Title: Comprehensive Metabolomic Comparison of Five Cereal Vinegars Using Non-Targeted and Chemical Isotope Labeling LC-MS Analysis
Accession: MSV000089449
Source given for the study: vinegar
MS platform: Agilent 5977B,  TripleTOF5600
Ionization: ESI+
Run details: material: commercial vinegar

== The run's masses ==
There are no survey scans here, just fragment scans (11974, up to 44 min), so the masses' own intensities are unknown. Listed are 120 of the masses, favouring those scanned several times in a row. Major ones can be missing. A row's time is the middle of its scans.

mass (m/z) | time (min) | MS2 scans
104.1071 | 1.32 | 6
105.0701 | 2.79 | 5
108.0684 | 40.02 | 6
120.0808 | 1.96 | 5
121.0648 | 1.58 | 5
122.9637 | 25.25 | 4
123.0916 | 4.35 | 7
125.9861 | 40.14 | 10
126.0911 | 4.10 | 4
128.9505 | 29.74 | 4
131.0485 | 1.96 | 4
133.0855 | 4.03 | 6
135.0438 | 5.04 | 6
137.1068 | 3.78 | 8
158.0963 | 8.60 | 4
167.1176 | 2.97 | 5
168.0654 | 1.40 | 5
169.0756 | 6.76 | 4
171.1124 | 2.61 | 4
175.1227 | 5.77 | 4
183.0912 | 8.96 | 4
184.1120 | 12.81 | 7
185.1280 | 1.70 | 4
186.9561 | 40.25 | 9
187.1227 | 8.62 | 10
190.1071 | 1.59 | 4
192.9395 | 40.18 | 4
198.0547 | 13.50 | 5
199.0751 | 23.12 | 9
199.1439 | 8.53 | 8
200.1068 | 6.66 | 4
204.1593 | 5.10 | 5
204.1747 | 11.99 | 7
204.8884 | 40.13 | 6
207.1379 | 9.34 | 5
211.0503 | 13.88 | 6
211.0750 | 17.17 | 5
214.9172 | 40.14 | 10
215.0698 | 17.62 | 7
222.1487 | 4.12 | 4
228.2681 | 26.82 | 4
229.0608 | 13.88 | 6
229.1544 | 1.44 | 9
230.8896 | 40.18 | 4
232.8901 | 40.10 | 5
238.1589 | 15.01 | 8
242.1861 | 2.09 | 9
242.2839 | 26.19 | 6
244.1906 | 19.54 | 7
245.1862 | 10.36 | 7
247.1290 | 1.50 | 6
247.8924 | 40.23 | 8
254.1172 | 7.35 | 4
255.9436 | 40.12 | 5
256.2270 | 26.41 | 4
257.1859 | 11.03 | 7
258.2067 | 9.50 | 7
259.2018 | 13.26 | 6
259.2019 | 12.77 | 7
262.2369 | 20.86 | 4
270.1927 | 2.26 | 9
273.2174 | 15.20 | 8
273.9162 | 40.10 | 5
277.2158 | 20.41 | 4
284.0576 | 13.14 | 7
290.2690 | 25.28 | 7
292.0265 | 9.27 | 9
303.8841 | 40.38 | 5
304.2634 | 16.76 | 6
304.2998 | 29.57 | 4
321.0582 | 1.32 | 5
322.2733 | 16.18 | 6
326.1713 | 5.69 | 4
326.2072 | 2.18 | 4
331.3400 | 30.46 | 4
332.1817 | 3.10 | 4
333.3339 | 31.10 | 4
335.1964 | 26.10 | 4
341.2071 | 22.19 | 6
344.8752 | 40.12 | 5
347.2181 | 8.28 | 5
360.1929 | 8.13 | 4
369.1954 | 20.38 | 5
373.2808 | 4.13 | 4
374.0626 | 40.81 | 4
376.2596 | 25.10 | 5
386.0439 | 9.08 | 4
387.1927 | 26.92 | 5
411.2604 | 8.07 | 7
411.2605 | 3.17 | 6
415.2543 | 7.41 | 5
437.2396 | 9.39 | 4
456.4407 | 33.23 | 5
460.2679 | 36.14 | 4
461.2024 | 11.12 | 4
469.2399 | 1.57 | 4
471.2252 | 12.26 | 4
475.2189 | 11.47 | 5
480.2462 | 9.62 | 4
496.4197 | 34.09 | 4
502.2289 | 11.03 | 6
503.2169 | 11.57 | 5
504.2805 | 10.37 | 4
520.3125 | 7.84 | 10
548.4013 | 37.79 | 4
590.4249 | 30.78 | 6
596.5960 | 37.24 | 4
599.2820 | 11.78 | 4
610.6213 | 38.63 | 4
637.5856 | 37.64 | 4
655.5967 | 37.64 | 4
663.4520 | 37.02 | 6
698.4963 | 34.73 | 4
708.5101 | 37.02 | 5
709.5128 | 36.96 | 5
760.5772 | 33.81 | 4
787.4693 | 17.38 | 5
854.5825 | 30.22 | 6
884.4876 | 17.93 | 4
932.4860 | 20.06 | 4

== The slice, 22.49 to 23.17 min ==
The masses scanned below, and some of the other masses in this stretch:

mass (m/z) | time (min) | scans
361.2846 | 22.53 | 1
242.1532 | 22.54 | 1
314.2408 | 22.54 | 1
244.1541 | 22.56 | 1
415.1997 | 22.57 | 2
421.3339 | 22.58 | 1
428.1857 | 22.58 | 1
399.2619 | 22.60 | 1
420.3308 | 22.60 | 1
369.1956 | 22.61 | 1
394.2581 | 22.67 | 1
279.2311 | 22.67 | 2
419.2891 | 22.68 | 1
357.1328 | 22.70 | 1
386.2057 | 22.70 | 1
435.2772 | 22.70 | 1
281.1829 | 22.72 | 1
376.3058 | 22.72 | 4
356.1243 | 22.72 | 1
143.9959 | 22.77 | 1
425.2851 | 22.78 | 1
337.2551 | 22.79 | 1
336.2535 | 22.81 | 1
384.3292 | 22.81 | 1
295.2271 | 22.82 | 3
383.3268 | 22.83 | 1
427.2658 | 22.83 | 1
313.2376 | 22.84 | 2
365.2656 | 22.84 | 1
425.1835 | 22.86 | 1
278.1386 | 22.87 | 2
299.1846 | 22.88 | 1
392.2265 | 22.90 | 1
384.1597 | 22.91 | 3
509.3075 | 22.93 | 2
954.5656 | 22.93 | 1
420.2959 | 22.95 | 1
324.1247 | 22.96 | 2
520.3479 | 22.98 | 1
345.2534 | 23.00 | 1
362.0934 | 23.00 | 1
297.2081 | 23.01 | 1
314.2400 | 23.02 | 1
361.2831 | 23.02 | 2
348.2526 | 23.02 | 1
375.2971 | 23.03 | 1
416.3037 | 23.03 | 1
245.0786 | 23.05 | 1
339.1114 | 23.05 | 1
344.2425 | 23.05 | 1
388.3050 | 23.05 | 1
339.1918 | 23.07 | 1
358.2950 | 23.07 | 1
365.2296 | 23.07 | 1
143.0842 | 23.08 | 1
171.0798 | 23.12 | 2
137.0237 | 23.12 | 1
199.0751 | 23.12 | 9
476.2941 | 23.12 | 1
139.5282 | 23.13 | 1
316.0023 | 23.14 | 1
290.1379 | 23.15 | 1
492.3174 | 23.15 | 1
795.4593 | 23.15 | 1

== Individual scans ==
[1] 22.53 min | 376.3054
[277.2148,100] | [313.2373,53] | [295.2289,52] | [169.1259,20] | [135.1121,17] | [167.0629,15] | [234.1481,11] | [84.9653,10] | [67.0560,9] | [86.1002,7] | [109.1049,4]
Ion C20H42NO5+, likely [M+NH4]+ of C20H38O5; structure open. (p = 0.92). Likely class: Fatty Acyls.
Fragment ions: 313.2373 C18H33O4+; 295.2289 C18H31O3+; 277.2148 C18H29O2+

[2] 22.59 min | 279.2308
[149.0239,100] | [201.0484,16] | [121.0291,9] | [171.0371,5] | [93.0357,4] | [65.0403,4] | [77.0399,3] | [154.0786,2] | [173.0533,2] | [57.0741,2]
Best ion formula, uncertain: C18H31O2+. This spectrum alone may not be enough to confirm it. Some main peaks are unassigned, so the spectrum may be mixed.

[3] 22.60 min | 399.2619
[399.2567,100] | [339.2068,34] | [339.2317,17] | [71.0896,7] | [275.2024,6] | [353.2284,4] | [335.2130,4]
Ranked ion formulas (unconfirmed): C24H35N2O3+, score 0.13.

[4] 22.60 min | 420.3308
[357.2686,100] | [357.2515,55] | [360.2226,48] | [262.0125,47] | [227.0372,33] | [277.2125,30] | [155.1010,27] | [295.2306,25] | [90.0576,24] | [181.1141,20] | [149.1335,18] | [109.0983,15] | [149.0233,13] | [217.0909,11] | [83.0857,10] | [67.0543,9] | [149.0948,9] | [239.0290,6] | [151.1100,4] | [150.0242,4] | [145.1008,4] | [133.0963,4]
Fragments with one fitting formula: 149.1335 C11H17+, 83.0857 C6H11+, 67.0543 C5H7+.

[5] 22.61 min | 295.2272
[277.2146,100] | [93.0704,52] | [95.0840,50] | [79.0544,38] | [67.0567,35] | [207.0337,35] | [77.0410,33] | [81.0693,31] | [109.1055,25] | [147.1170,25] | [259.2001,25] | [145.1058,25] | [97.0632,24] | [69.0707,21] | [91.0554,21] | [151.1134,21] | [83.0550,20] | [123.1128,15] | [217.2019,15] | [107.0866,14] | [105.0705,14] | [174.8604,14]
The ion is C18H31O3+. Some main peaks are unassigned, so the spectrum may be mixed.

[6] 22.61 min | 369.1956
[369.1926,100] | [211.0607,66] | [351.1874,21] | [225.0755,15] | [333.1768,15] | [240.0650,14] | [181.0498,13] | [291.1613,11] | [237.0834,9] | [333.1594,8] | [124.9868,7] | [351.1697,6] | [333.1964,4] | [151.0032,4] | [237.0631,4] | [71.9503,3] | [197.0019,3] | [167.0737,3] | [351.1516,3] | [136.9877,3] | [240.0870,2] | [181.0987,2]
Neutral losses: H2O to 351.1874, 2 H2O to 333.1768.

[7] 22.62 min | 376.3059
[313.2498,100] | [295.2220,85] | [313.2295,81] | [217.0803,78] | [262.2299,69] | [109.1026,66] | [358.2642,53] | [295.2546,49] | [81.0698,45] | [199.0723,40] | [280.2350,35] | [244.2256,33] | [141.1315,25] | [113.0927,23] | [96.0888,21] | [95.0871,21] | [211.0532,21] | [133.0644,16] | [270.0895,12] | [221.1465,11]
The ion is C20H42NO5+. This scan alone may not settle the call.

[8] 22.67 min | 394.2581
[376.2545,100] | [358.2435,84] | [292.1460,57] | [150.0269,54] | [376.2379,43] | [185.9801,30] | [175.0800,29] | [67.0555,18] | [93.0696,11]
Best ion formula, uncertain: C22H36NO5+.

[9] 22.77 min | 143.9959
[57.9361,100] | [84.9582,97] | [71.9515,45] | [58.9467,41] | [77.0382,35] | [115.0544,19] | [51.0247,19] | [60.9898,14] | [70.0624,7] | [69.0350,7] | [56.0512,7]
Fragments with one fitting formula: 77.0382 C6H5+.

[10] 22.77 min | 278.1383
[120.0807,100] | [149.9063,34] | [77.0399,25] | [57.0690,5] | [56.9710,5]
Ion C15H20NO4+, likely [M+H]+ of C15H19NO4; structure open. (p = 0.72).
Fragment ions: 120.0807 C8H10N+ loss of C7H10O4; 57.0690 C4H9+
Candidates for C15H19NO4 [M+H]+, with the chance of each: 2-(5-oxohexanoylamino)-3-phenylpropanoic acid, CC(=O)CCCC(=O)NC(Cc1ccccc1)C(=O)O: 0.07; CC(C)CC(=O)C(=O)NC(Cc1ccccc1)C(=O)O (in silico): 0.07; none of these: 0.86

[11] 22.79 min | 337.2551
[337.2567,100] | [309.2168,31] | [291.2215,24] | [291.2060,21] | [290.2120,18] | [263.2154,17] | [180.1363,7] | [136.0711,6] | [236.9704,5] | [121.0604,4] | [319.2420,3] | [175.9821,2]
Best ion formula, uncertain: C20H34NO3+. The selected precursor is its M+1 isotope peak.

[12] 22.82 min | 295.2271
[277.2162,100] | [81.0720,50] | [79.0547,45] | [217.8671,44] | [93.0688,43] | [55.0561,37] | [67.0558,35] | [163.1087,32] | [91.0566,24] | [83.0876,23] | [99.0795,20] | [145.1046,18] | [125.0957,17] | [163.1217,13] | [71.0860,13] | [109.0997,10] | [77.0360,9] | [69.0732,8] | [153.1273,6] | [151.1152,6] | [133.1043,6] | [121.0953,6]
The ion is C18H31O3+.

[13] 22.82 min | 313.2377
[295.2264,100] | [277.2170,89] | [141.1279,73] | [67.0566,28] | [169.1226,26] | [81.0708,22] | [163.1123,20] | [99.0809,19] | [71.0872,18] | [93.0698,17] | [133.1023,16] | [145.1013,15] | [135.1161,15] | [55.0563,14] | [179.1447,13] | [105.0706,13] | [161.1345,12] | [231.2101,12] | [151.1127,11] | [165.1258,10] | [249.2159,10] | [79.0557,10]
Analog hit: FA 18:2;O3 | [M+H-H2O]+ | delta +2.0157 | +H2. 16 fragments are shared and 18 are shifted. Ion formula C18H33O4+. The scaffold is a hypothesis.
Fragment ions: 295.2264 C18H31O3+ loss of H2O; 277.2170 C18H29O2+ loss of 2 H2O; 231.2101 C17H27+; 163.1123 C11H15O+; 151.1127 C10H15O+ loss of C8H18O3; 145.1013 C11H13+; 135.1161 C10H15+ loss of C8H18O4; 133.1023 C10H13+; 105.0706 C8H9+; 99.0809 C6H11O+; 93.0698 C7H9+; 81.0708 C6H9+

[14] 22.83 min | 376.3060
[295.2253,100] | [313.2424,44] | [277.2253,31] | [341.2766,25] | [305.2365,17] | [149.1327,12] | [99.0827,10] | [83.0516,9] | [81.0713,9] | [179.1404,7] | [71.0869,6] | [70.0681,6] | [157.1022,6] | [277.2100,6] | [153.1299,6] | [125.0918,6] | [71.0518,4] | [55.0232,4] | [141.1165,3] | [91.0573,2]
Best ion formula, uncertain: C20H42NO5+. (p = 0.56).
Fragment ions: 295.2253 C18H31O3+; 157.1022 C12H13+; 149.1327 C11H17+

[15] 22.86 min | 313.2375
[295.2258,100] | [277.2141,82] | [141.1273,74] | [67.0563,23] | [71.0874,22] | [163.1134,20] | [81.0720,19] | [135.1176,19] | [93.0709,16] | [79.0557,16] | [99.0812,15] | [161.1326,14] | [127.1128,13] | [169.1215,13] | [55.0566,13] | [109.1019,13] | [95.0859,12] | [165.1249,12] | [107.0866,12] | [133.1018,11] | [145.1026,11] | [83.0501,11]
The ion is C18H33O4+. (p = 1.00).
Fragment ions: 295.2258 C18H31O3+ loss of H2O; 169.1215 C10H17O2+ loss of C8H16O2; 161.1326 C12H17+; 141.1273 C9H17O+ loss of C9H16O3; 135.1176 C10H15+ loss of C8H18O4; 133.1018 C10H13+; 127.1128 C8H15O+ loss of C10H18O3; 109.1019 C8H13+; 107.0866 C8H11+; 99.0812 C6H11O+; 95.0859 C7H11+; 93.0709 C7H9+; 83.0501 C5H7O+

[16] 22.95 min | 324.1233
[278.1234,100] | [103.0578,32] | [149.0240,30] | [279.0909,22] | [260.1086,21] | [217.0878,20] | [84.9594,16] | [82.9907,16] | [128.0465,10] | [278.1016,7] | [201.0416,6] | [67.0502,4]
Best ion formula, uncertain: C19H18NO4+. Some main peaks are unassigned, so the spectrum may be mixed.

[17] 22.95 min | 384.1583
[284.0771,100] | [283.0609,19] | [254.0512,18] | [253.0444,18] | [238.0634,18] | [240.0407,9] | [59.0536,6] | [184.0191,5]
Best ion formula, uncertain: C17H26N3O5S+.

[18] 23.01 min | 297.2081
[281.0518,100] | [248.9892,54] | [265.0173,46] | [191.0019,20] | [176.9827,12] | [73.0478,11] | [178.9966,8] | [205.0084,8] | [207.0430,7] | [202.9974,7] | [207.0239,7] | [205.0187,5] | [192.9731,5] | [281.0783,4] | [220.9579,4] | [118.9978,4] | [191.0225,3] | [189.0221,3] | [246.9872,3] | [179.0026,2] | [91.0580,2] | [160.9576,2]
Reads as siloxane background ion. (p = 0.95)

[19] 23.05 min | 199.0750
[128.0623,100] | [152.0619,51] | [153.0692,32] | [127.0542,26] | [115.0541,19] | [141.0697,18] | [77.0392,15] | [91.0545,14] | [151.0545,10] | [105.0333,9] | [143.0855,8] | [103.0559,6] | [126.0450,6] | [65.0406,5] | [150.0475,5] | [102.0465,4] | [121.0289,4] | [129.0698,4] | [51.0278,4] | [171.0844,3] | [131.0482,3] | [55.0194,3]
The ion is C13H11O2+. (p = 1.00).
Fragment ions: 153.0692 C12H9+ loss of CH2O2; 152.0619 C12H8+•; 151.0545 C12H7+ loss of CH4O2; 143.0855 C11H11+ loss of C2O2; 141.0697 C11H9+ loss of C2H2O2; 128.0623 C10H8+•; 127.0542 C10H7+ loss of C3H4O2; 115.0541 C9H7+ loss of C4H4O2; 105.0333 C7H5O+ loss of C6H6O; 91.0545 C7H7+ loss of C6H4O2; 77.0392 C6H5+ loss of C7H6O2

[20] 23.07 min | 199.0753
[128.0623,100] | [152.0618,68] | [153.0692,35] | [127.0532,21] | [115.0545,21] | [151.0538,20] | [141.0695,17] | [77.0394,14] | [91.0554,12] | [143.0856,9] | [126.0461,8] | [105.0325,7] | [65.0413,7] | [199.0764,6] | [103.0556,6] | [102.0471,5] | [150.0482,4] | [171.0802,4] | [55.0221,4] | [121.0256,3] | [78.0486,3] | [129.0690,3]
The ion is C13H11O2+. (p = 1.00).
Fragment ions: 199.0764 C13H11O2+ precursor; 171.0802 C12H11O+ loss of CO; 153.0692 C12H9+ loss of CH2O2; 152.0618 C12H8+•; 151.0538 C12H7+ loss of CH4O2; 143.0856 C11H11+ loss of C2O2; 141.0695 C11H9+ loss of C2H2O2; 128.0623 C10H8+•; 115.0545 C9H7+ loss of C4H4O2; 91.0554 C7H7+ loss of C6H4O2; 77.0394 C6H5+ loss of C7H6O2

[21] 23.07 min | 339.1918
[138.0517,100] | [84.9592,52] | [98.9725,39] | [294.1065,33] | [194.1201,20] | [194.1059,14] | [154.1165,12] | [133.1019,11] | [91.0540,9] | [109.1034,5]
Fragments with one fitting formula: 133.1019 C10H13+, 91.0540 C7H7+.

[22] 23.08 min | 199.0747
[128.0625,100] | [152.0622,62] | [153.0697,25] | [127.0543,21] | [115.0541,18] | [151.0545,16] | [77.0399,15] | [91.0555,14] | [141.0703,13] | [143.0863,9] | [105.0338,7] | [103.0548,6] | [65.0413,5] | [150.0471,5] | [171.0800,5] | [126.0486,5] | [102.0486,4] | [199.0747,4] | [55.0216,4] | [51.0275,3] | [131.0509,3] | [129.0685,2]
The ion is C13H11O2+. (p = 1.00).
Fragment ions: 199.0747 C13H11O2+ precursor; 171.0800 C12H11O+ loss of CO; 153.0697 C12H9+ loss of CH2O2; 152.0622 C12H8+•; 151.0545 C12H7+ loss of CH4O2; 143.0863 C11H11+ loss of C2O2; 141.0703 C11H9+ loss of C2H2O2; 128.0625 C10H8+•; 127.0543 C10H7+ loss of C3H4O2; 115.0541 C9H7+ loss of C4H4O2; 105.0338 C7H5O+ loss of C6H6O; 103.0548 C8H7+ loss of C5H4O2

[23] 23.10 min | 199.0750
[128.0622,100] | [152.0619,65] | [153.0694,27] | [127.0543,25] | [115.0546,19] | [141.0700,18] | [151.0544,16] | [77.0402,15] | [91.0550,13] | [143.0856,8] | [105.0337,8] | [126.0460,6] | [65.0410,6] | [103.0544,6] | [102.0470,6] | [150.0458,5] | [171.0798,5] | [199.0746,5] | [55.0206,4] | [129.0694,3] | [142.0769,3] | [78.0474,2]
The ion is C13H11O2+. (p = 1.00).
Fragment ions: 199.0746 C13H11O2+ precursor; 171.0798 C12H11O+ loss of CO; 153.0694 C12H9+ loss of CH2O2; 152.0619 C12H8+•; 151.0544 C12H7+ loss of CH4O2; 143.0856 C11H11+ loss of C2O2; 141.0700 C11H9+ loss of C2H2O2; 128.0622 C10H8+•; 127.0543 C10H7+ loss of C3H4O2; 115.0546 C9H7+ loss of C4H4O2; 105.0337 C7H5O+ loss of C6H6O; 103.0544 C8H7+ loss of C5H4O2; 91.0550 C7H7+ loss of C6H4O2

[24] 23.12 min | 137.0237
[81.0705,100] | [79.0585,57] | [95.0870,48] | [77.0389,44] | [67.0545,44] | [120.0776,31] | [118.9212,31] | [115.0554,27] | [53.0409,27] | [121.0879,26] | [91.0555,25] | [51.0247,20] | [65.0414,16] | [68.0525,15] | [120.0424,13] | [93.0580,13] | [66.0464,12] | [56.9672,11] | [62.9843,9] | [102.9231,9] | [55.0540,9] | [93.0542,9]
Best ion formula, uncertain: C7H5O3+. Some main peaks are unassigned, so the spectrum may be mixed.

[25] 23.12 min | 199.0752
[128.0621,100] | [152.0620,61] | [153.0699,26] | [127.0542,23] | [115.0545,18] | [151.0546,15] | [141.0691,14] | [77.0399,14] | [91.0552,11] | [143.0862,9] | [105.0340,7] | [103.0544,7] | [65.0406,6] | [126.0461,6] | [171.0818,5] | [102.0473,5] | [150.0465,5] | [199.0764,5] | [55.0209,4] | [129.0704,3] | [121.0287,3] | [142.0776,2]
The ion is C13H11O2+. (p = 1.00).
Fragment ions: 199.0764 C13H11O2+ precursor; 171.0818 C12H11O+ loss of CO; 153.0699 C12H9+ loss of CH2O2; 152.0620 C12H8+•; 151.0546 C12H7+ loss of CH4O2; 143.0862 C11H11+ loss of C2O2; 141.0691 C11H9+ loss of C2H2O2; 128.0621 C10H8+•; 127.0542 C10H7+ loss of C3H4O2; 115.0545 C9H7+ loss of C4H4O2; 105.0340 C7H5O+ loss of C6H6O; 103.0544 C8H7+ loss of C5H4O2; 91.0552 C7H7+ loss of C6H4O2

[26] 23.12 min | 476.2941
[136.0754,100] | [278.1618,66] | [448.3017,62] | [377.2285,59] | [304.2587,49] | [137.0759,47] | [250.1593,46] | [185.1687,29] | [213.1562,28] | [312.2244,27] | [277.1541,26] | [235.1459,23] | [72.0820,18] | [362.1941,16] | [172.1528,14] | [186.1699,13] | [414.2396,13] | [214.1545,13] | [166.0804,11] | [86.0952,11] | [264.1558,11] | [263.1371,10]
Ranked ion formulas (unconfirmed): C26H42N3O3S+, score 0.33. Neutral losses: CO to 448.3017. Fragments with one fitting formula: 72.0820 C4H10N+.

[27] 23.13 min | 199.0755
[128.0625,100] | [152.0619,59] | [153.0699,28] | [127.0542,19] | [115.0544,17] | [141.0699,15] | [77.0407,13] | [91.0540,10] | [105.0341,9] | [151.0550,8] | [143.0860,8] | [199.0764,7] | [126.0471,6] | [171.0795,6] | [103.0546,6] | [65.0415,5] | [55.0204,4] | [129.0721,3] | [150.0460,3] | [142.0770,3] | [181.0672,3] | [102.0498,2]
The ion is C13H11O2+. (p = 1.00).
Fragment ions: 199.0764 C13H11O2+ precursor; 171.0795 C12H11O+ loss of CO; 153.0699 C12H9+ loss of CH2O2; 152.0619 C12H8+•; 151.0550 C12H7+ loss of CH4O2; 143.0860 C11H11+ loss of C2O2; 141.0699 C11H9+ loss of C2H2O2; 128.0625 C10H8+•; 127.0542 C10H7+ loss of C3H4O2; 115.0544 C9H7+ loss of C4H4O2; 105.0341 C7H5O+ loss of C6H6O; 103.0546 C8H7+ loss of C5H4O2; 91.0540 C7H7+ loss of C6H4O2

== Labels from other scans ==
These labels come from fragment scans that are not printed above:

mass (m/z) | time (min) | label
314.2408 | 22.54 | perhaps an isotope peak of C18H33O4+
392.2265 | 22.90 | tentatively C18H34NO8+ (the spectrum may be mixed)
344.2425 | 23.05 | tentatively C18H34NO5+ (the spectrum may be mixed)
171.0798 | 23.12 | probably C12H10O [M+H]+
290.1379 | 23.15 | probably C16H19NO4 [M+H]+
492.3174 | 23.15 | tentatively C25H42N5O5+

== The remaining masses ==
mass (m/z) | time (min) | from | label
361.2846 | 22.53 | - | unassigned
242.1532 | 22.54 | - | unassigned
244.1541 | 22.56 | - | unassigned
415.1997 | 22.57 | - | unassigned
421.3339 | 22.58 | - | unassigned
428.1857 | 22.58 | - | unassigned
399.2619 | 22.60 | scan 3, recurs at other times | unassigned (perhaps background, or a peak's tail)
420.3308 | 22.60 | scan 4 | unassigned
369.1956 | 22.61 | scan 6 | unassigned
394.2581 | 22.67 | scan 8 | tentatively C22H36NO5+
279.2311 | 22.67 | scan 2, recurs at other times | tentatively C18H31O2+ (the spectrum may be mixed) (perhaps background, or a peak's tail)
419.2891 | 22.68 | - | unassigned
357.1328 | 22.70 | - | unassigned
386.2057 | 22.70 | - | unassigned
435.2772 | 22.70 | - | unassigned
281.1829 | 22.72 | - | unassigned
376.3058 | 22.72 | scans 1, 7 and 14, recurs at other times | probably C20H38O5 [M+NH4]+ (perhaps background, or a peak's tail)
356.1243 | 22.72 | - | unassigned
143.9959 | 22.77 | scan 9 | unassigned
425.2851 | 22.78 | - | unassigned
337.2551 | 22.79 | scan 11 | perhaps an isotope peak of C20H34NO3+
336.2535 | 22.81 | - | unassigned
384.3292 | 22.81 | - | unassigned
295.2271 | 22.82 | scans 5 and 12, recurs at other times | probably C18H31O3+ (the spectrum may be mixed) (perhaps background, or a peak's tail)
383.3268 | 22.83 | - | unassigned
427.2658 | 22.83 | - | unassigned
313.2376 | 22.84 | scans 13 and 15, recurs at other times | C18H33O4+ (perhaps background, or a peak's tail)
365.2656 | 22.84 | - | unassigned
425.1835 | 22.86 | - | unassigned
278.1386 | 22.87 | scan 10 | probably C15H19NO4 [M+H]+
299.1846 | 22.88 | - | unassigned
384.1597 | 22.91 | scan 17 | tentatively C17H26N3O5S+
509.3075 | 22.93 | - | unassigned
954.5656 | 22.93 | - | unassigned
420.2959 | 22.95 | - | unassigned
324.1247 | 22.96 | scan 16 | tentatively C19H18NO4+ (the spectrum may be mixed)
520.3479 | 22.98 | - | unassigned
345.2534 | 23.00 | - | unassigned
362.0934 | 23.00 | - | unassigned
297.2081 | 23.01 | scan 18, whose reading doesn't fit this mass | unassigned
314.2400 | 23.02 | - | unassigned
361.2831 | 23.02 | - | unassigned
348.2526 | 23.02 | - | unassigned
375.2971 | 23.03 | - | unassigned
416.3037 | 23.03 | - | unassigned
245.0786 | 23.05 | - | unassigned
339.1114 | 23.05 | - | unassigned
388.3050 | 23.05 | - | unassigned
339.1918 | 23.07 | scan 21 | unassigned
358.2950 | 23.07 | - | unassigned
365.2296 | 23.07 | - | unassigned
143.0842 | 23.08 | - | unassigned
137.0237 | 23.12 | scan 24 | tentatively C7H5O3+ (the spectrum may be mixed)
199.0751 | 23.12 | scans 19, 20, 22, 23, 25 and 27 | C13H11O2+
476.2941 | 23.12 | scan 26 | unassigned
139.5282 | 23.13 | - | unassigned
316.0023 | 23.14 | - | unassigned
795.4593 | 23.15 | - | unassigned